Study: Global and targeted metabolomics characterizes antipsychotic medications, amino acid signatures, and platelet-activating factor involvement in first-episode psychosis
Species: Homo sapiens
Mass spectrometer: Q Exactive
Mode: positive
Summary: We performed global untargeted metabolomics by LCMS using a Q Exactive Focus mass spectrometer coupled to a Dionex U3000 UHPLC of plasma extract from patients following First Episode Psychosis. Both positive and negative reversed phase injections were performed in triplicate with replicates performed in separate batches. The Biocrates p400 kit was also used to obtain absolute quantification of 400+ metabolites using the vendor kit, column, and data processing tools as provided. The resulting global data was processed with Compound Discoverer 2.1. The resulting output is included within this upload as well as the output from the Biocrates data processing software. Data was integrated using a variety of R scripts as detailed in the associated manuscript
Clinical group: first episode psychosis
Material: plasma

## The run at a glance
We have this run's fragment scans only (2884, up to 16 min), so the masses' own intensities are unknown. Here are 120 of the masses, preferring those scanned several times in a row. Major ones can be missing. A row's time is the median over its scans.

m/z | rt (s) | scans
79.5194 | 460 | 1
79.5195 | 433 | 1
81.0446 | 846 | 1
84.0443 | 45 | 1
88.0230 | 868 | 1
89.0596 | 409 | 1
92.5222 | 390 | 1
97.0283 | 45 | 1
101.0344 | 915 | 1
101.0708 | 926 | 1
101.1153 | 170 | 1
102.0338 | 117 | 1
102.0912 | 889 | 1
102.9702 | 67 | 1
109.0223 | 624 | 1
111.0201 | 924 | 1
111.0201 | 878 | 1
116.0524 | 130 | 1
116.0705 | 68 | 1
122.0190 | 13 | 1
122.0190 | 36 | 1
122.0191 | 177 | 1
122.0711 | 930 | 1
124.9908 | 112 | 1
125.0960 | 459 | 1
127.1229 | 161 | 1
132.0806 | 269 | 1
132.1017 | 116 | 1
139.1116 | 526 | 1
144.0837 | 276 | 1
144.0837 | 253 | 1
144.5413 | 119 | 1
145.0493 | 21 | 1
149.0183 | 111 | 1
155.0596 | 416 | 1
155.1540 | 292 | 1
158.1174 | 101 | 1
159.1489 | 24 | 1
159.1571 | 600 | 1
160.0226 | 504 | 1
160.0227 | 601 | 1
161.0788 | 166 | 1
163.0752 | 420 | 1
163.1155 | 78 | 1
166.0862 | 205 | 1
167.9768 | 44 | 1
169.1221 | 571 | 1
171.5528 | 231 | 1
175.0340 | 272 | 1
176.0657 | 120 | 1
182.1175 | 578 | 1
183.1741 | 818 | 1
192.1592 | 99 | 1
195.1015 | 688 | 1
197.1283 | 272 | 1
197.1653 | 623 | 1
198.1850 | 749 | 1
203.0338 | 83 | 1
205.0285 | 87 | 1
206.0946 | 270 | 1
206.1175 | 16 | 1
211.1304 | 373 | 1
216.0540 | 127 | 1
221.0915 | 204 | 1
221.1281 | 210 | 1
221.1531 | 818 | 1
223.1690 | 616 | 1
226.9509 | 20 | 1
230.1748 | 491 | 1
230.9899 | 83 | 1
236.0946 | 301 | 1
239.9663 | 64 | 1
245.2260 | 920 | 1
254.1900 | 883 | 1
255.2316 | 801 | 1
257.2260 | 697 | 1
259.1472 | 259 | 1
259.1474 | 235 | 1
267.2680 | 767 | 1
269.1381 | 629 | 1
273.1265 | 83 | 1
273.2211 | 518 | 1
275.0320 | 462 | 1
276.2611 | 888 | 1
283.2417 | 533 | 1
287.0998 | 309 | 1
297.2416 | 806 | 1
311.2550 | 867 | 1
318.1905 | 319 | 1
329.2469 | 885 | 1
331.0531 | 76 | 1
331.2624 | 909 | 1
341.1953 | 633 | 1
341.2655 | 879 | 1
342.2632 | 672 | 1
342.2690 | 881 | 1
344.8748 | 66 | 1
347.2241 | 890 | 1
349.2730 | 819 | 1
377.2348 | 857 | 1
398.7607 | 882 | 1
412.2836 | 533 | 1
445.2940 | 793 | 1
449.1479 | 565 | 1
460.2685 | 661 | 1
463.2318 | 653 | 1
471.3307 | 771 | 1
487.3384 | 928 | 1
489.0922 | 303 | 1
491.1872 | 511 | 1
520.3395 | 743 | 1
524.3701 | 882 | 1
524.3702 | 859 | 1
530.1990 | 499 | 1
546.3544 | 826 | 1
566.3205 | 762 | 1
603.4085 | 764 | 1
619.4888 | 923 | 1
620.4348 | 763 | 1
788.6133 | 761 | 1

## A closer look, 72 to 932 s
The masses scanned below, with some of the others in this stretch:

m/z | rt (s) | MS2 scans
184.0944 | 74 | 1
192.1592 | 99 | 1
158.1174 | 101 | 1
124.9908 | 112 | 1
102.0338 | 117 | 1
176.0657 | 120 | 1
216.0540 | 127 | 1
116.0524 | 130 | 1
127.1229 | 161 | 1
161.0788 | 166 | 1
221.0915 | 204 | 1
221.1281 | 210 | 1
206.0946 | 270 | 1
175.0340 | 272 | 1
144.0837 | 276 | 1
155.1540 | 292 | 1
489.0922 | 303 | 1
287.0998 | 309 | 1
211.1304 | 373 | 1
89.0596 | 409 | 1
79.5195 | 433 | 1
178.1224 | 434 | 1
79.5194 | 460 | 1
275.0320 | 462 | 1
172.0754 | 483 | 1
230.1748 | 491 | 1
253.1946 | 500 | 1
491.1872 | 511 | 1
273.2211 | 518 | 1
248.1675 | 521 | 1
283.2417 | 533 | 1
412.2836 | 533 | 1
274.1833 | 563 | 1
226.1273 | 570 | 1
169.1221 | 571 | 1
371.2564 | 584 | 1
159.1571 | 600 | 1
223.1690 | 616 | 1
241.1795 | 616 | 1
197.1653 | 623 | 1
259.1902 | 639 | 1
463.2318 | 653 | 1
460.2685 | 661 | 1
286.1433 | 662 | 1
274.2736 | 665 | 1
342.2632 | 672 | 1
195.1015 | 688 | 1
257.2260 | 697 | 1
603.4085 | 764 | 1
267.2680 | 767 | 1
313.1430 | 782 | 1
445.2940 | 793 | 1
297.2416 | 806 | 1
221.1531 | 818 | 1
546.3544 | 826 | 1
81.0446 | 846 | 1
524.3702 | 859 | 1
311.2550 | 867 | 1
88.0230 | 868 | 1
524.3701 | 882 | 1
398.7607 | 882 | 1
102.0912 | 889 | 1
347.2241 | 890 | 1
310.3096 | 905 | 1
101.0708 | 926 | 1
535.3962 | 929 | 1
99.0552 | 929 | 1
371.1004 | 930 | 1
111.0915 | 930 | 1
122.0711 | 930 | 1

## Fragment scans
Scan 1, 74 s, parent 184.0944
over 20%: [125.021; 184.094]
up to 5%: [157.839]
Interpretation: Best ion formula, uncertain: C7H15NNaO3+. This scan alone may not settle the call.
Assigned peaks: m/z 184.094 C7H15NNaO3+ (precursor); m/z 125.021 C4H6NaO3+

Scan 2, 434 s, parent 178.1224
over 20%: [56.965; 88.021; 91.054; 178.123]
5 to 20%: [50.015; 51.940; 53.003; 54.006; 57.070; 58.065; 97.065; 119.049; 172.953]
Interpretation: Ion formula C11H16NO+; adduct and structure open. Some main peaks are unassigned, so the spectrum may be mixed.

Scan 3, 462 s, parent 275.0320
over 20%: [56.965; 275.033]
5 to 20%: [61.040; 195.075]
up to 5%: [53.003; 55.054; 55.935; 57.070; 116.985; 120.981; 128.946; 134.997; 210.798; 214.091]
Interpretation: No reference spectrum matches. No formula scored well. Mass differences fit SO3 to 195.075. Fragments with one fitting formula: 57.070 C4H9+.

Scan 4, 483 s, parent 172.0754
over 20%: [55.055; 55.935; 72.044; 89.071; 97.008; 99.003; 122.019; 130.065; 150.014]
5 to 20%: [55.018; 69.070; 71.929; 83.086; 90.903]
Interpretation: Ion formula C11H10NO+; adduct and structure open.

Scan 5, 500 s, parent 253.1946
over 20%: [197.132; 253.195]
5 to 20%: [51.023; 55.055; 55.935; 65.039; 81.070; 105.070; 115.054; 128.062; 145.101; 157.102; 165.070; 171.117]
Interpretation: Best ion formula, uncertain: C19H25+.
Assigned peaks: m/z 253.195 C19H25+ (precursor); m/z 197.132 C15H17+; m/z 171.117 C13H15+; m/z 157.102 C12H13+; m/z 145.101 C11H13+; m/z 128.062 C10H8+•; m/z 115.054 C9H7+; m/z 105.070 C8H9+; m/z 81.070 C6H9+; m/z 65.039 C5H5+; m/z 55.055 C4H7+; m/z 51.023 C4H3+

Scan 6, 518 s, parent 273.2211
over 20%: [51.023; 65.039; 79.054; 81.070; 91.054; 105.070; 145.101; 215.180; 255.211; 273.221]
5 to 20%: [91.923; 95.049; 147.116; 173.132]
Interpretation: Ion formula C19H29O+; adduct and structure open.
Assigned peaks: m/z 273.221 C19H29O+ (precursor); m/z 255.211 C19H27+; m/z 215.180 C16H23+; m/z 173.132 C13H17+; m/z 147.116 C11H15+; m/z 145.101 C11H13+; m/z 105.070 C8H9+; m/z 95.049 C6H7O+; m/z 91.054 C7H7+; m/z 81.070 C6H9+; m/z 79.054 C6H7+; m/z 65.039 C5H5+; m/z 51.023 C4H3+

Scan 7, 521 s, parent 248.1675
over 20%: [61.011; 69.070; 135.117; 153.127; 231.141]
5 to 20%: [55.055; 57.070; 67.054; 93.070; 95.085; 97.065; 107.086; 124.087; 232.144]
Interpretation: Ion formula C12H26NO2S+; adduct and structure open.
Assigned peaks: m/z 231.141 C12H23O2S+; m/z 153.127 C10H17O+; m/z 135.117 C10H15+; m/z 107.086 C8H11+; m/z 97.065 C6H9O+; m/z 95.085 C7H11+; m/z 93.070 C7H9+; m/z 69.070 C5H9+; m/z 67.054 C5H7+; m/z 61.011 C2H5S+; m/z 57.070 C4H9+; m/z 55.055 C4H7+

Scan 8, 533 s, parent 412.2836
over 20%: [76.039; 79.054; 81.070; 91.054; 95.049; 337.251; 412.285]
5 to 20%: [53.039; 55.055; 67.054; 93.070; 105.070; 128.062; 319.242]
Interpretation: Ion formula C26H38NO3+; adduct and structure open.
Assigned peaks: m/z 412.285 C26H38NO3+ (precursor); m/z 337.251 C24H33O+; m/z 319.242 C24H31+; m/z 128.062 C10H8+•; m/z 105.070 C8H9+; m/z 95.049 C6H7O+; m/z 93.070 C7H9+; m/z 91.054 C7H7+; m/z 81.070 C6H9+; m/z 79.054 C6H7+; m/z 76.039 C2H6NO2+; m/z 67.054 C5H7+; m/z 55.055 C4H7+; m/z 53.039 C4H5+

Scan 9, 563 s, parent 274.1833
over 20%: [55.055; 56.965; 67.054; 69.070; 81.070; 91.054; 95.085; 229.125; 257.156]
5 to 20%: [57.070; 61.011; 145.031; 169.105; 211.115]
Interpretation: Best ion formula, uncertain: C14H28NO2S+.
Assigned peaks: m/z 257.156 C14H25O2S+; m/z 229.125 C12H21O2S+; m/z 211.115 C12H19OS+; m/z 169.105 C10H17S+; m/z 145.031 C6H9O2S+; m/z 95.085 C7H11+; m/z 91.054 C7H7+; m/z 81.070 C6H9+; m/z 69.070 C5H9+; m/z 67.054 C5H7+; m/z 61.011 C2H5S+; m/z 57.070 C4H9+; m/z 55.055 C4H7+

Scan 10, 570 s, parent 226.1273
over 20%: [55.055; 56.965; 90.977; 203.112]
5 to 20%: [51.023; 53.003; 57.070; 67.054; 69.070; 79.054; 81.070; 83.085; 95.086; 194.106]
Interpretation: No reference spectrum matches. No formula scored well. Fragments with one fitting formula: 95.086 C7H11+, 83.085 C6H11+, 81.070 C6H9+, 79.054 C6H7+, 69.070 C5H9+, 67.054 C5H7+, 57.070 C4H9+, 55.055 C4H7+, 51.023 C4H3+.

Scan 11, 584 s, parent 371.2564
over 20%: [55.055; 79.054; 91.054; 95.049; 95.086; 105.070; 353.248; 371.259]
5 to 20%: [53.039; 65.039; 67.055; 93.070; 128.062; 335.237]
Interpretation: Best ion formula, uncertain: C24H35O3+.
Assigned peaks: m/z 371.259 C24H35O3+ (precursor); m/z 353.248 C24H33O2+; m/z 335.237 C24H31O+; m/z 128.062 C10H8+•; m/z 105.070 C8H9+; m/z 95.086 C7H11+; m/z 95.049 C6H7O+; m/z 93.070 C7H9+; m/z 91.054 C7H7+; m/z 79.054 C6H7+; m/z 67.055 C5H7+; m/z 65.039 C5H5+; m/z 55.055 C4H7+; m/z 53.039 C4H5+

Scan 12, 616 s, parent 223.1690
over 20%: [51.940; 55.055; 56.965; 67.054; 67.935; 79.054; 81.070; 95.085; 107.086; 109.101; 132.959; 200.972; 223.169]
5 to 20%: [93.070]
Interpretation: Ion formula C14H23O2+; adduct and structure open.
Assigned peaks: m/z 223.169 C14H23O2+ (precursor); m/z 109.101 C8H13+; m/z 107.086 C8H11+; m/z 95.085 C7H11+; m/z 93.070 C7H9+; m/z 81.070 C6H9+; m/z 79.054 C6H7+; m/z 67.054 C5H7+; m/z 55.055 C4H7+

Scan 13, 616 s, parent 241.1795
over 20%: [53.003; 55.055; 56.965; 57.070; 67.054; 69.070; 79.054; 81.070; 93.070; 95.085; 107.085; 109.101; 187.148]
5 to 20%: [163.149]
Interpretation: Ion formula C14H25O3+; adduct and structure open.
Assigned peaks: m/z 187.148 C14H19+; m/z 163.149 C12H19+; m/z 109.101 C8H13+; m/z 107.085 C8H11+; m/z 95.085 C7H11+; m/z 93.070 C7H9+; m/z 81.070 C6H9+; m/z 79.054 C6H7+; m/z 69.070 C5H9+; m/z 67.054 C5H7+; m/z 57.070 C4H9+; m/z 55.055 C4H7+; m/z 53.003 C3HO+

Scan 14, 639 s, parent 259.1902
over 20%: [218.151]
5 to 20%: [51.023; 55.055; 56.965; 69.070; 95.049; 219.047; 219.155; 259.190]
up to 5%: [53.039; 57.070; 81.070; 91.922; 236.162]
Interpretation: C14H27O4+; most likely C14H26O4 as [M+H]+. No structure assigned.
Assigned peaks: m/z 259.190 C14H27O4+ (precursor); m/z 95.049 C6H7O+; m/z 69.070 C5H9+; m/z 55.055 C4H7+; m/z 51.023 C4H3+

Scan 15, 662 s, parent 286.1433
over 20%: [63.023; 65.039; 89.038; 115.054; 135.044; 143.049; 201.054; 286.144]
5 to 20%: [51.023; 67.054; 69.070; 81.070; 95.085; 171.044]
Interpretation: Ion formula C17H20NO3+; adduct and structure open. Class: Benzodioxoles.
Assigned peaks: m/z 286.144 C17H20NO3+ (precursor); m/z 201.054 C12H9O3+; m/z 171.044 C11H7O2+; m/z 143.049 C10H7O+; m/z 135.044 C8H7O2+; m/z 115.054 C9H7+; m/z 95.085 C7H11+; m/z 89.038 C7H5+; m/z 81.070 C6H9+; m/z 69.070 C5H9+; m/z 67.054 C5H7+; m/z 65.039 C5H5+; m/z 63.023 C5H3+; m/z 51.023 C4H3+

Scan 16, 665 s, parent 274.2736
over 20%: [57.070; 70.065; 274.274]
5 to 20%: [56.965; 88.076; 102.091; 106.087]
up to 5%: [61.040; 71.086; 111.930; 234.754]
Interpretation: Ion formula C16H36NO2+; adduct and structure open.
Assigned peaks: m/z 274.274 C16H36NO2+ (precursor); m/z 71.086 C5H11+; m/z 57.070 C4H9+

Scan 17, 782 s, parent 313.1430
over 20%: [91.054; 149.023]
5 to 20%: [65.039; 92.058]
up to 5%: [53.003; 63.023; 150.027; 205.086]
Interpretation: Ion formula C19H21O4+; adduct and structure open. Class: Benzene and substituted derivatives.
Assigned peaks: m/z 149.023 C8H5O3+; m/z 91.054 C7H7+; m/z 65.039 C5H5+

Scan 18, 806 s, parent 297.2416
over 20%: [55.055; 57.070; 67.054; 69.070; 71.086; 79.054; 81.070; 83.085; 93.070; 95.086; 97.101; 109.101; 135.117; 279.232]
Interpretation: Ion formula C18H33O3+; adduct and structure open.
Assigned peaks: m/z 279.232 C18H31O2+; m/z 135.117 C10H15+; m/z 109.101 C8H13+; m/z 97.101 C7H13+; m/z 95.086 C7H11+; m/z 93.070 C7H9+; m/z 83.085 C6H11+; m/z 81.070 C6H9+; m/z 79.054 C6H7+; m/z 71.086 C5H11+; m/z 69.070 C5H9+; m/z 67.054 C5H7+; m/z 57.070 C4H9+; m/z 55.055 C4H7+

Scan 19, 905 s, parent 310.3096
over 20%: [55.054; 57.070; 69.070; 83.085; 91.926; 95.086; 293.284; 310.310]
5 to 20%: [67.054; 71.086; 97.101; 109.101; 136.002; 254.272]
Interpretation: Ion formula C20H40NO+; adduct and structure open.
Assigned peaks: m/z 310.310 C20H40NO+ (precursor); m/z 293.284 C20H37O+; m/z 109.101 C8H13+; m/z 97.101 C7H13+; m/z 95.086 C7H11+; m/z 83.085 C6H11+; m/z 71.086 C5H11+; m/z 69.070 C5H9+; m/z 67.054 C5H7+; m/z 57.070 C4H9+; m/z 55.054 C4H7+

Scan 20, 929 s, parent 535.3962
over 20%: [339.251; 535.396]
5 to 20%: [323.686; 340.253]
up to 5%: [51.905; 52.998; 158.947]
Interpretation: Best ion formula, uncertain: C30H56NaO6+.
Assigned peaks: m/z 535.396 C30H56NaO6+ (precursor); m/z 339.251 C18H36NaO4+

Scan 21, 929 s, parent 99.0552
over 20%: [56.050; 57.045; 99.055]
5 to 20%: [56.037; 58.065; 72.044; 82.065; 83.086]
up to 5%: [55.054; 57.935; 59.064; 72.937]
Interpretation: C4H7N2O+; most likely C4H6N2O as [M+H]+. No structure assigned.
Possible structures (probability): N-cyano-N-methylacetamide, CC(=O)N(C)C#N as [M+H]+ 0.06; CC(=O)NNC(C)=O as [M+H-H2O]+ 0.06; other 0.88
Assigned peaks: m/z 99.055 C4H7N2O+ (precursor); m/z 72.044 C3H6NO+; m/z 57.045 C2H5N2+; m/z 56.050 C3H6N+

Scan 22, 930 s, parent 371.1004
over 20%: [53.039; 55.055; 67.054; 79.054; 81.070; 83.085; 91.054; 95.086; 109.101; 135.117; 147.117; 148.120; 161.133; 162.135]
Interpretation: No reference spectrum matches. No formula scored well. Fragments with one fitting formula: 161.133 C12H17+, 147.117 C11H15+, 135.117 C10H15+, 109.101 C8H13+, 95.086 C7H11+, 91.054 C7H7+, 83.085 C6H11+, 81.070 C6H9+, 79.054 C6H7+, 67.054 C5H7+, 55.055 C4H7+, 53.039 C4H5+.

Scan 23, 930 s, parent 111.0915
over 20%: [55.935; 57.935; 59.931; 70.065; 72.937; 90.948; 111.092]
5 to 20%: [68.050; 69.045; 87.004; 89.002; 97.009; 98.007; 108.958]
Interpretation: Likely inorganic or metal-containing ion.

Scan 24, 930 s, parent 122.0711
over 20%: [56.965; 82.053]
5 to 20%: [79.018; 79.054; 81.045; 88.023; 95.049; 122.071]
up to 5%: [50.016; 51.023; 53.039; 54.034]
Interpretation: C6H8N3+; most likely C6H7N3 as [M+H]+. No structure assigned.
Assigned peaks: m/z 122.071 C6H8N3+ (precursor); m/z 81.045 C4H5N2+; m/z 54.034 C3H4N+; m/z 53.039 C4H5+

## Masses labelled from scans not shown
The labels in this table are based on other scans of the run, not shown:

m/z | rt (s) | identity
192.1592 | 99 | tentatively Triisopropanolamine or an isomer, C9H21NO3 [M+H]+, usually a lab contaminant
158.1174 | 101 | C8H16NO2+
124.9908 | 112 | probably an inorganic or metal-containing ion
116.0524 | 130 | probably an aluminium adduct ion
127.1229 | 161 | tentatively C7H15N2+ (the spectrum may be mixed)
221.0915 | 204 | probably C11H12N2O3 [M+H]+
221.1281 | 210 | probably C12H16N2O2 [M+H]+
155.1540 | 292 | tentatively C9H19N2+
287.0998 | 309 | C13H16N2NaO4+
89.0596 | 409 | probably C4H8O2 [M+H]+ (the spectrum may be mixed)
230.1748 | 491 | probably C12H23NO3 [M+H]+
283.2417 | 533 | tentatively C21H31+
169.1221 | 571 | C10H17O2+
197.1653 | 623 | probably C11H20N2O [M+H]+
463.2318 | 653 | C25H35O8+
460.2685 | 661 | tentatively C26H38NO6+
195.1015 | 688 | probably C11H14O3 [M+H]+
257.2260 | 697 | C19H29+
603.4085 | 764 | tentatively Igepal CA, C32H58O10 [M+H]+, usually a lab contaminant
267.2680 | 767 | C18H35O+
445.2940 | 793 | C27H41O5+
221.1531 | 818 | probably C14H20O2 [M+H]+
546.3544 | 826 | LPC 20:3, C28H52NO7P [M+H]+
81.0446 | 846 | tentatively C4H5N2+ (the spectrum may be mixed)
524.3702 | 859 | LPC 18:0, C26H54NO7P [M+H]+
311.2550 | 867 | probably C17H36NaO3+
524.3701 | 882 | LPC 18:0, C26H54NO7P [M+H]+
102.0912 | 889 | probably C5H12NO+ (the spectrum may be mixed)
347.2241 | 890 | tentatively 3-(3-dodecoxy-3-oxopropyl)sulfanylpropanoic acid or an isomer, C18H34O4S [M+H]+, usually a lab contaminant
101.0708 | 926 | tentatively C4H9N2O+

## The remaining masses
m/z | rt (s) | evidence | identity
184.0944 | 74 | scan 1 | tentatively C7H15NNaO3+
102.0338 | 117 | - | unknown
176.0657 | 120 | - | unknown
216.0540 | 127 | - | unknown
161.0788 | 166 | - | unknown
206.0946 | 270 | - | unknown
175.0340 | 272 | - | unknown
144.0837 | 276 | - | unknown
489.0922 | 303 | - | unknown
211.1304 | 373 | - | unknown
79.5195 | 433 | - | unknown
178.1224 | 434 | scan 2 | probably C11H16NO+ (the spectrum may be mixed)
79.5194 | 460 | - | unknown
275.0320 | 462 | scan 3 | unknown
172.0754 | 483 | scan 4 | probably C11H10NO+
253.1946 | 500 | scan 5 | tentatively C19H25+
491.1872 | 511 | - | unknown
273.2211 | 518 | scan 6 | C19H29O+
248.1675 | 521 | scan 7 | C12H26NO2S+
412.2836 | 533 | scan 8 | C26H38NO3+
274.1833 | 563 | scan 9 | tentatively C14H28NO2S+
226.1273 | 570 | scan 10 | unknown
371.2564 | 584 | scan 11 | tentatively C24H35O3+
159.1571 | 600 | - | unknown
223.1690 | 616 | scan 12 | C14H23O2+
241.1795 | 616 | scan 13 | C14H25O3+
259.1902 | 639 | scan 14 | probably C14H26O4 [M+H]+
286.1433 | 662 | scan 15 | C17H20NO3+
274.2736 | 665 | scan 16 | C16H36NO2+
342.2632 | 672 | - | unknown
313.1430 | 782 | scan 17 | C19H21O4+
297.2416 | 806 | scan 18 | C18H33O3+
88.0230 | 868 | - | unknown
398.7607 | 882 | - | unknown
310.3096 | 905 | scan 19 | C20H40NO+
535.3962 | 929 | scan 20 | tentatively C30H56NaO6+
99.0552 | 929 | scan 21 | probably C4H6N2O [M+H]+
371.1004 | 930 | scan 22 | unknown
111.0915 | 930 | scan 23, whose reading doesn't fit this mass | unknown
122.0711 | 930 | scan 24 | probably C6H7N3 [M+H]+